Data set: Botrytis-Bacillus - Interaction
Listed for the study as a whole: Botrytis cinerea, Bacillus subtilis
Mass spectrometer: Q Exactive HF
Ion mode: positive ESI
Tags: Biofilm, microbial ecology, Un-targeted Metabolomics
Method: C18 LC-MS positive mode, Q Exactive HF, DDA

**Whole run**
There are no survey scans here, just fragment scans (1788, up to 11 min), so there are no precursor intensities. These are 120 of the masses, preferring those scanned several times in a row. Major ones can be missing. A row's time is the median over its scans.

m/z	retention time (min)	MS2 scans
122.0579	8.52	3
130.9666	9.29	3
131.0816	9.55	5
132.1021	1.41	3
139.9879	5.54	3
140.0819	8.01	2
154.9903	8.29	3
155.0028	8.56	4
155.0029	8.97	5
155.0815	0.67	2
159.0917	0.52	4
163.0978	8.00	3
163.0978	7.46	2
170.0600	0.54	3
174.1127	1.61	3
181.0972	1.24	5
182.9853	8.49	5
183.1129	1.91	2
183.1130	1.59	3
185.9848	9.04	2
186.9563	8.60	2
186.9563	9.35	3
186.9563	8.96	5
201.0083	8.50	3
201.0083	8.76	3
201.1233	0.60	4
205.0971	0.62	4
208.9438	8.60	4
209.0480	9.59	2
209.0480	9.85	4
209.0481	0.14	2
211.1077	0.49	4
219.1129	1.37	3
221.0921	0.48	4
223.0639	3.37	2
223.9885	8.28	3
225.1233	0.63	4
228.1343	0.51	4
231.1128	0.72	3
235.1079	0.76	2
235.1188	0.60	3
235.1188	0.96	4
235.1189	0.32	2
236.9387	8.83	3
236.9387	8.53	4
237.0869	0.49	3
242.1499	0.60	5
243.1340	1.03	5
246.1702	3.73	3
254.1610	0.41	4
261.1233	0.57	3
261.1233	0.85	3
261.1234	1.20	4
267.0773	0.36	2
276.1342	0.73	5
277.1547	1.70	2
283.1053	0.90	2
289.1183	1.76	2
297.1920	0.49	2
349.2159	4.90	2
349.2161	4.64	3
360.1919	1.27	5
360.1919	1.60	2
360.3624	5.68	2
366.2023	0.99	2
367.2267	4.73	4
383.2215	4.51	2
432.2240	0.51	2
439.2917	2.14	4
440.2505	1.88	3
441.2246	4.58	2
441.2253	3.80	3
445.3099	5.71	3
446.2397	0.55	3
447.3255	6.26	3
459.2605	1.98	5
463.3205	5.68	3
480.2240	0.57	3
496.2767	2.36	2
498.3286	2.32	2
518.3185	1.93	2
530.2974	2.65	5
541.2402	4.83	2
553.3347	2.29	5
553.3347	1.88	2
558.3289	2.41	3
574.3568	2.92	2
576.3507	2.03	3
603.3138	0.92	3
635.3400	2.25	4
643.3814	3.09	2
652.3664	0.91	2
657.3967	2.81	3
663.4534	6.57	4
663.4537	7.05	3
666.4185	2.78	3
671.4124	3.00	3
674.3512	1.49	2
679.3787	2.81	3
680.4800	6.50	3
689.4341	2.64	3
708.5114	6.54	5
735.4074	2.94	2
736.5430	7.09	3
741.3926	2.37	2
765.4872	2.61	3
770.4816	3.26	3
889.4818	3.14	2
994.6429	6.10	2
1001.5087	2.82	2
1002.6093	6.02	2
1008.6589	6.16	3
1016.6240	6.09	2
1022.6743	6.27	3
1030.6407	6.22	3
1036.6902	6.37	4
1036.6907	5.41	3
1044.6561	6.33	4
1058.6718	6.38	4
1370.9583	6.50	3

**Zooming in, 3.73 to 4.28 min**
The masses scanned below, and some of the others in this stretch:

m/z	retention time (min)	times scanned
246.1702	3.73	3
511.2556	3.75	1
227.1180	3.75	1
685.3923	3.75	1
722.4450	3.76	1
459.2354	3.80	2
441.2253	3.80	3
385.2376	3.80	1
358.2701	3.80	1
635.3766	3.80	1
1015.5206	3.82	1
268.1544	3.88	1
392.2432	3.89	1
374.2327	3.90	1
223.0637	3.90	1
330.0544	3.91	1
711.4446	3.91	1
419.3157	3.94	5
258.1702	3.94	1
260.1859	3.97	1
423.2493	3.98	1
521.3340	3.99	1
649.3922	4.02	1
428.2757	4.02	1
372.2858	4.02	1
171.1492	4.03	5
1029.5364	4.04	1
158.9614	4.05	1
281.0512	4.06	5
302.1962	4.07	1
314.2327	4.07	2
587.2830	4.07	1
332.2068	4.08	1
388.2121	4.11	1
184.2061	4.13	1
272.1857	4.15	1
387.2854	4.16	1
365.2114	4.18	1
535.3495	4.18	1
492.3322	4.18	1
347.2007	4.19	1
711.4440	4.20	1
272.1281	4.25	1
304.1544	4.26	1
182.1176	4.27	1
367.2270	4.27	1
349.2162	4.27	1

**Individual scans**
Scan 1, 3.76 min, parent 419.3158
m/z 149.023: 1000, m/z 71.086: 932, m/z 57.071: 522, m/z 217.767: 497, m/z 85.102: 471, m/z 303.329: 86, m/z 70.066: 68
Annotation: Ion C26H43O4+, likely [M+H]+ of C26H42O4; structure open. Likely class: Benzene and substituted derivatives.
Fragment ions: 149.023: C8H5O3+ | 85.102: C6H13+ | 71.086: C5H11+ | 57.071: C4H9+

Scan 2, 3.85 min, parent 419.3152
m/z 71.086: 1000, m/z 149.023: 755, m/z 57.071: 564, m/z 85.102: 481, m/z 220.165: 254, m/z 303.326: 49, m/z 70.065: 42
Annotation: Ion C26H43O4+, likely [M+H]+ of C26H42O4; structure open. Likely class: Benzene and substituted derivatives.
Fragment ions: 149.023: C8H5O3+ | 85.102: C6H13+ | 71.086: C5H11+ | 57.071: C4H9+

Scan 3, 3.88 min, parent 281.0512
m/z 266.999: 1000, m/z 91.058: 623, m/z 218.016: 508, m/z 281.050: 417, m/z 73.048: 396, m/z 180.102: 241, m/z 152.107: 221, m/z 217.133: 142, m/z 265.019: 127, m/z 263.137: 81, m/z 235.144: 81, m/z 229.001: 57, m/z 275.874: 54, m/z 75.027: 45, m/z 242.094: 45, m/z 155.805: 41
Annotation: Reads as siloxane background ion.

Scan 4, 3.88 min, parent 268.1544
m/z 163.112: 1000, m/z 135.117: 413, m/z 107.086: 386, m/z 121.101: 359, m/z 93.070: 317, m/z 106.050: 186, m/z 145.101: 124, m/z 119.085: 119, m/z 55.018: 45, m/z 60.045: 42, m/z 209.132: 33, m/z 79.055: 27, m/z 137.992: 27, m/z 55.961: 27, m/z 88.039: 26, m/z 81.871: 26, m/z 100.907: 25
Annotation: The ion is C14H22NO4+.
Fragment ions: 163.112: C11H15O+ | 145.101: C11H13+ | 135.117: C10H15+ | 121.101: C9H13+ | 119.085: C9H11+ | 107.086: C8H11+ | 106.050: C3H8NO3+ | 93.070: C7H9+ | 60.045: C2H6NO+ | 55.018: C3H3O+

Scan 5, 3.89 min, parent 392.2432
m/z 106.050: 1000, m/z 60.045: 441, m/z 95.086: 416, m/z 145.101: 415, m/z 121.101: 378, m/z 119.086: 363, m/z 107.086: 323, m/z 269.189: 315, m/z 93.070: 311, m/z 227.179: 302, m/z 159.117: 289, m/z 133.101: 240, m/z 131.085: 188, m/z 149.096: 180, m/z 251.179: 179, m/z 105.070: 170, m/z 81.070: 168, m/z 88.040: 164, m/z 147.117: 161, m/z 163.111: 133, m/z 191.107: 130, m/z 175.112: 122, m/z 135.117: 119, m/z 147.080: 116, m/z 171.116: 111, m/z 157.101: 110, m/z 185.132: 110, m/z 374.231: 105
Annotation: The ion is C22H34NO5+.
Fragment ions: 251.179: C19H23+ | 227.179: C17H23+ | 191.107: C12H15O2+ | 175.112: C12H15O+ | 163.111: C11H15O+ | 159.117: C12H15+ | 157.101: C12H13+ | 149.096: C10H13O+ | 147.117: C11H15+ | 147.080: C10H11O+ | 145.101: C11H13+ | 135.117: C10H15+ | 133.101: C10H13+ | 131.085: C10H11+ | 121.101: C9H13+ | 119.086: C9H11+ | 107.086: C8H11+ | 106.050: C3H8NO3+ | 105.070: C8H9+ | 95.086: C7H11+ | 93.070: C7H9+ | 88.040: C3H6NO2+ | 81.070: C6H9+ | 60.045: C2H6NO+

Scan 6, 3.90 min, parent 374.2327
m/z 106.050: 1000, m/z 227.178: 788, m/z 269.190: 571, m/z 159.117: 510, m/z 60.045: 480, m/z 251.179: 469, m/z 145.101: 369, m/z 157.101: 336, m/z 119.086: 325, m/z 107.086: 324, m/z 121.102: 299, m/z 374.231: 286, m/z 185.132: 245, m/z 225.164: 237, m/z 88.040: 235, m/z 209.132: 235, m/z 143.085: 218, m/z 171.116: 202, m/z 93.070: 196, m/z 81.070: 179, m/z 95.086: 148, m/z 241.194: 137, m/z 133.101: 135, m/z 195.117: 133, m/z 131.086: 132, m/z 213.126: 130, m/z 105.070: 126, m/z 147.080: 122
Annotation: The ion is C22H32NO4+.
Fragment ions: 374.231: C22H32NO4+ (precursor) | 269.190: C19H25O+ | 251.179: C19H23+ | 225.164: C17H21+ | 195.117: C15H15+ | 185.132: C14H17+ | 171.116: C13H15+ | 159.117: C12H15+ | 157.101: C12H13+ | 147.080: C10H11O+ | 145.101: C11H13+ | 143.085: C11H11+ | 133.101: C10H13+ | 131.086: C10H11+ | 121.102: C9H13+ | 119.086: C9H11+ | 107.086: C8H11+ | 106.050: C3H8NO3+ | 105.070: C8H9+ | 95.086: C7H11+ | 93.070: C7H9+ | 88.040: C3H6NO2+ | 81.070: C6H9+ | 60.045: C2H6NO+

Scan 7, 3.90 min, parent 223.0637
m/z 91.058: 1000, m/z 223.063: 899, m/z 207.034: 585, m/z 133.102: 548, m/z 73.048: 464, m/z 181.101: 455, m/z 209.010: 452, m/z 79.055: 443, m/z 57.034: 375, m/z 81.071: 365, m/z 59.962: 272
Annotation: Reads as siloxane background ion. This scan alone may not settle the call.

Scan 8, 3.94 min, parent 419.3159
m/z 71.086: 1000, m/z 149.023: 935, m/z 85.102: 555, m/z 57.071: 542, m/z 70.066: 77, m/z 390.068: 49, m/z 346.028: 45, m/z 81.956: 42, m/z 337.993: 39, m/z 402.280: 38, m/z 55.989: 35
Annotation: Ion C26H43O4+, likely [M+H]+ of C26H42O4; structure open. Likely class: Benzene and substituted derivatives.
Fragment ions: 149.023: C8H5O3+ | 85.102: C6H13+ | 71.086: C5H11+ | 57.071: C4H9+

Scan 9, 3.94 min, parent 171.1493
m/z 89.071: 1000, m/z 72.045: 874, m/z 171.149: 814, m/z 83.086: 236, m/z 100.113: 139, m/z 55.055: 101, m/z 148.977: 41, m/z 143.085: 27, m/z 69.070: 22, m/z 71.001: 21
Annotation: Ion C9H19N2O+, likely [M+H]+ of C9H18N2O; structure open.
Structure candidates for C9H18N2O [M+H]+, most likely first: 3-Cyclohexyl-1,1-dimethylurea, CN(C)C(=O)NC1CCCCC1 28% | not listed 72%
Fragment ions: 171.149: C9H19N2O+ (precursor) | 100.113: C6H14N+ (loss of C3H5NO) | 89.071: C3H9N2O+ (loss of C6H10) | 83.086: C6H11+ (loss of C3H8N2O) | 72.045: C3H6NO+ (loss of C6H13N) | 55.055: C4H7+

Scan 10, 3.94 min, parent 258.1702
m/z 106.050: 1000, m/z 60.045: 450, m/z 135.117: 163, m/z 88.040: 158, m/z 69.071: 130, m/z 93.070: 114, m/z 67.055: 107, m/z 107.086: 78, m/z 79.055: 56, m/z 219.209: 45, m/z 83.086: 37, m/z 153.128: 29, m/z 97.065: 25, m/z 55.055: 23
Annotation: The ion is C13H24NO4+.
Fragment ions: 135.117: C10H15+ | 107.086: C8H11+ | 106.050: C3H8NO3+ | 93.070: C7H9+ | 88.040: C3H6NO2+ | 79.055: C6H7+ | 69.071: C5H9+ | 67.055: C5H7+ | 60.045: C2H6NO+

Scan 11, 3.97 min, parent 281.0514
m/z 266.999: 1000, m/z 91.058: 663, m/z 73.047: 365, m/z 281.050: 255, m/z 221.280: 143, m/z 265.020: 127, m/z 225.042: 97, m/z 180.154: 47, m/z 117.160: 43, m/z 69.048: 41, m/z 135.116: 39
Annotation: Reads as siloxane background ion.

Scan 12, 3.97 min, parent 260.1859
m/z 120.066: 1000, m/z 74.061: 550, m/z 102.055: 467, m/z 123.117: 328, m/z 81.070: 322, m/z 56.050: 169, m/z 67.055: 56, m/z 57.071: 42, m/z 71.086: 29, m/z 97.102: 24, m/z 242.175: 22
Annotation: The ion is C13H26NO4+. Likely class: Carboxylic acids and derivatives.
Fragment ions: 123.117: C9H15+ | 120.066: C4H10NO3+ | 102.055: C4H8NO2+ | 81.070: C6H9+ | 74.061: C3H8NO+ | 67.055: C5H7+ | 57.071: C4H9+ | 56.050: C3H6N+

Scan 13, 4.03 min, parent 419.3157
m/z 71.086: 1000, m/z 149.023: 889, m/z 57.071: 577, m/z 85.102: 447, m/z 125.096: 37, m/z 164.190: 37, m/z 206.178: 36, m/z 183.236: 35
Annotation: Ion C26H43O4+, likely [M+H]+ of C26H42O4; structure open. Likely class: Benzene and substituted derivatives.
Fragment ions: 149.023: C8H5O3+ | 85.102: C6H13+ | 71.086: C5H11+ | 57.071: C4H9+

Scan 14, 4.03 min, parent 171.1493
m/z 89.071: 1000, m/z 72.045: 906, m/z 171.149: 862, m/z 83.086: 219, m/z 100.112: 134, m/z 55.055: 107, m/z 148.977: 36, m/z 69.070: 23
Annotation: Ion C9H19N2O+, likely [M+H]+ of C9H18N2O; structure open.
Structure candidates for C9H18N2O [M+H]+, most likely first: 3-Cyclohexyl-1,1-dimethylurea, CN(C)C(=O)NC1CCCCC1 28% | not listed 72%
Fragment ions: 171.149: C9H19N2O+ (precursor) | 100.112: C6H14N+ (loss of C3H5NO) | 89.071: C3H9N2O+ (loss of C6H10) | 83.086: C6H11+ (loss of C3H8N2O) | 72.045: C3H6NO+ (loss of C6H13N) | 55.055: C4H7+

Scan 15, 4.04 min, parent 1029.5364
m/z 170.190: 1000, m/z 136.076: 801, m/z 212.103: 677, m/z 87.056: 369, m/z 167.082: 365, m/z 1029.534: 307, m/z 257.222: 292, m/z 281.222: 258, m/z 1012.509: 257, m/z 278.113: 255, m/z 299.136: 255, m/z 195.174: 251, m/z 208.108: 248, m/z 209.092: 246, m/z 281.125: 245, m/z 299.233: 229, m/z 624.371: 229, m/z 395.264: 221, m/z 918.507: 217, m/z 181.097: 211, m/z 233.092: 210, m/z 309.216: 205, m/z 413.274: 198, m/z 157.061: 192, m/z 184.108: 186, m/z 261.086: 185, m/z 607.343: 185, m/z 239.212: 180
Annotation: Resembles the [M+H]+ spectrum of Iturin A6 (CC(C)CCCCCCCCCCC1CC(=O)NC(CC(=N)O)C(=O)NC(Cc2ccc(O)cc2)C(=O)NC(CC(=N)O)C(=O)NC(CCC(=N)O)C(=O)N2CCCC2C(=O)NC(CC(=N)O)C(=O)NC(CO)C(=O)N1, m/z 1071.5833); the precursor differs by -C3H6. So [M+H]+ of C47H72N12O14. Suggests C3H6 fewer (shorter chain). The link is tentative.
Fragment ions: 1029.534: C47H73N12O14+ (precursor) | 1012.509: C47H70N11O14+ (loss of NH3) | 309.216: C15H27N5O2+• | 299.136: C12H19N4O5+ | 278.113: C13H16N3O4+ | 261.086: C11H11N5O3+• | 257.222: C14H29N2O2+ | 239.212: C14H27N2O+ | 233.092: C12H13N2O3+ | 212.103: C9H14N3O3+ | 209.092: C10H13N2O3+ | 208.108: C10H14N3O2+ | 184.108: C8H14N3O2+ | 181.097: C9H13N2O2+ | 170.190: C11H24N+ | 167.082: C8H11N2O2+ | 157.061: C6H9N2O3+ | 136.076: C8H10NO+ | 87.056: C3H7N2O+

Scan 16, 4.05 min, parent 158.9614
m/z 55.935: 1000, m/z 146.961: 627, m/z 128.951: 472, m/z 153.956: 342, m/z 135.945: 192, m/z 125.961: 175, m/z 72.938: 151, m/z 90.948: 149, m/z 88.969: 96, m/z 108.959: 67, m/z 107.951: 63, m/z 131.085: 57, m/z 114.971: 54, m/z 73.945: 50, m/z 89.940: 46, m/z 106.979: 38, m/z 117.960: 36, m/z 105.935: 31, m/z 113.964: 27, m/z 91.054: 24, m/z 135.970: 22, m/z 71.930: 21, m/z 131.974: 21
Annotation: Reads as salt cluster ion.

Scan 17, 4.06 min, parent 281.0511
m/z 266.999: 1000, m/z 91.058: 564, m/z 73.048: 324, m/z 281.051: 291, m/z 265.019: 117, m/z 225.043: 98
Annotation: Reads as siloxane background ion.

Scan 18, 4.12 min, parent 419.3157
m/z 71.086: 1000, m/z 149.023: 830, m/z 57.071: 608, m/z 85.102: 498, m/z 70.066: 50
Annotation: Ion C26H43O4+, likely [M+H]+ of C26H42O4; structure open. Likely class: Benzene and substituted derivatives.
Fragment ions: 149.023: C8H5O3+ | 85.102: C6H13+ | 71.086: C5H11+ | 57.071: C4H9+

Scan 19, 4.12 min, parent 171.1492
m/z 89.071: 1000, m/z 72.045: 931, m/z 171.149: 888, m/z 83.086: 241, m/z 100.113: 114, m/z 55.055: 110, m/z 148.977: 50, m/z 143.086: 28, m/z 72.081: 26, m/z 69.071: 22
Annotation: Ion C9H19N2O+, likely [M+H]+ of C9H18N2O; structure open.
Structure candidates for C9H18N2O [M+H]+, most likely first: 3-Cyclohexyl-1,1-dimethylurea, CN(C)C(=O)NC1CCCCC1 28% | not listed 72%
Fragment ions: 171.149: C9H19N2O+ (precursor) | 100.113: C6H14N+ (loss of C3H5NO) | 89.071: C3H9N2O+ (loss of C6H10) | 83.086: C6H11+ (loss of C3H8N2O) | 72.045: C3H6NO+ (loss of C6H13N) | 55.055: C4H7+

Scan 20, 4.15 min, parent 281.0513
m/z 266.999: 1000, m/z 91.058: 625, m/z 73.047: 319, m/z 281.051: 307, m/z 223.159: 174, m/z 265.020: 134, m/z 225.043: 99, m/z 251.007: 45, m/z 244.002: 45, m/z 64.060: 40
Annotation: Reads as siloxane background ion.

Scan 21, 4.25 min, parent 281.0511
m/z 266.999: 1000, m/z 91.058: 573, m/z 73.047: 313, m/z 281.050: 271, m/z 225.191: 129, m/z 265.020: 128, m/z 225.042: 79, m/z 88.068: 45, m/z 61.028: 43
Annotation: Reads as siloxane background ion.

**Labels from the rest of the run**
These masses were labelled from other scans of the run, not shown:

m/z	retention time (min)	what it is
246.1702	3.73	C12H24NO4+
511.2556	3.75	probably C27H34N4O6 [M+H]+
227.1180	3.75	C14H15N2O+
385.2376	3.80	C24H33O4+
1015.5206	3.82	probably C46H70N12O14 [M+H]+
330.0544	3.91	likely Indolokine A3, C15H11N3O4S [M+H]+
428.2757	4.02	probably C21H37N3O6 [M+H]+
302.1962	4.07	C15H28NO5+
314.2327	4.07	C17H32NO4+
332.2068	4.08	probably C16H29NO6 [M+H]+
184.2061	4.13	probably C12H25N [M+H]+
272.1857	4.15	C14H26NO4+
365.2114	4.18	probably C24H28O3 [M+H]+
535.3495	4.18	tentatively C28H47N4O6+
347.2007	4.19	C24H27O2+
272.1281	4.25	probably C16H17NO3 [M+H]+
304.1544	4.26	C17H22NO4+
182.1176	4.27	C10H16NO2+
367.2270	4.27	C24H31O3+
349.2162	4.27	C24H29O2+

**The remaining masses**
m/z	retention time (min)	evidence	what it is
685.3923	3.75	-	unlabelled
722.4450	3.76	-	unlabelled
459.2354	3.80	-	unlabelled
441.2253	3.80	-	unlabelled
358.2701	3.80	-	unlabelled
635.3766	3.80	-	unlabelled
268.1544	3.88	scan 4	C14H22NO4+
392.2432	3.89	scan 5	C22H34NO5+
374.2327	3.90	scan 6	C22H32NO4+
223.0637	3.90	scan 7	probably a siloxane background ion
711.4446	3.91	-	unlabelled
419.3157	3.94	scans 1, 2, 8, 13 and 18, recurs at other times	probably C26H42O4 [M+H]+ (perhaps background, or a peak's tail)
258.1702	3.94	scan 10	C13H24NO4+
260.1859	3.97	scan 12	C13H26NO4+
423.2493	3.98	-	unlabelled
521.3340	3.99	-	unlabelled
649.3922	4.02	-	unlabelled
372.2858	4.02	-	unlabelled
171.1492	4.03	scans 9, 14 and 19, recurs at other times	probably C9H18N2O [M+H]+ (perhaps background, or a peak's tail)
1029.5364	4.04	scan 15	probably C47H72N12O14 [M+H]+
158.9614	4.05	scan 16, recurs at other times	probably a salt cluster ion (perhaps background, or a peak's tail)
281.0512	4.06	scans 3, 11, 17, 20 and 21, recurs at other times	probably a siloxane background ion (perhaps background, or a peak's tail)
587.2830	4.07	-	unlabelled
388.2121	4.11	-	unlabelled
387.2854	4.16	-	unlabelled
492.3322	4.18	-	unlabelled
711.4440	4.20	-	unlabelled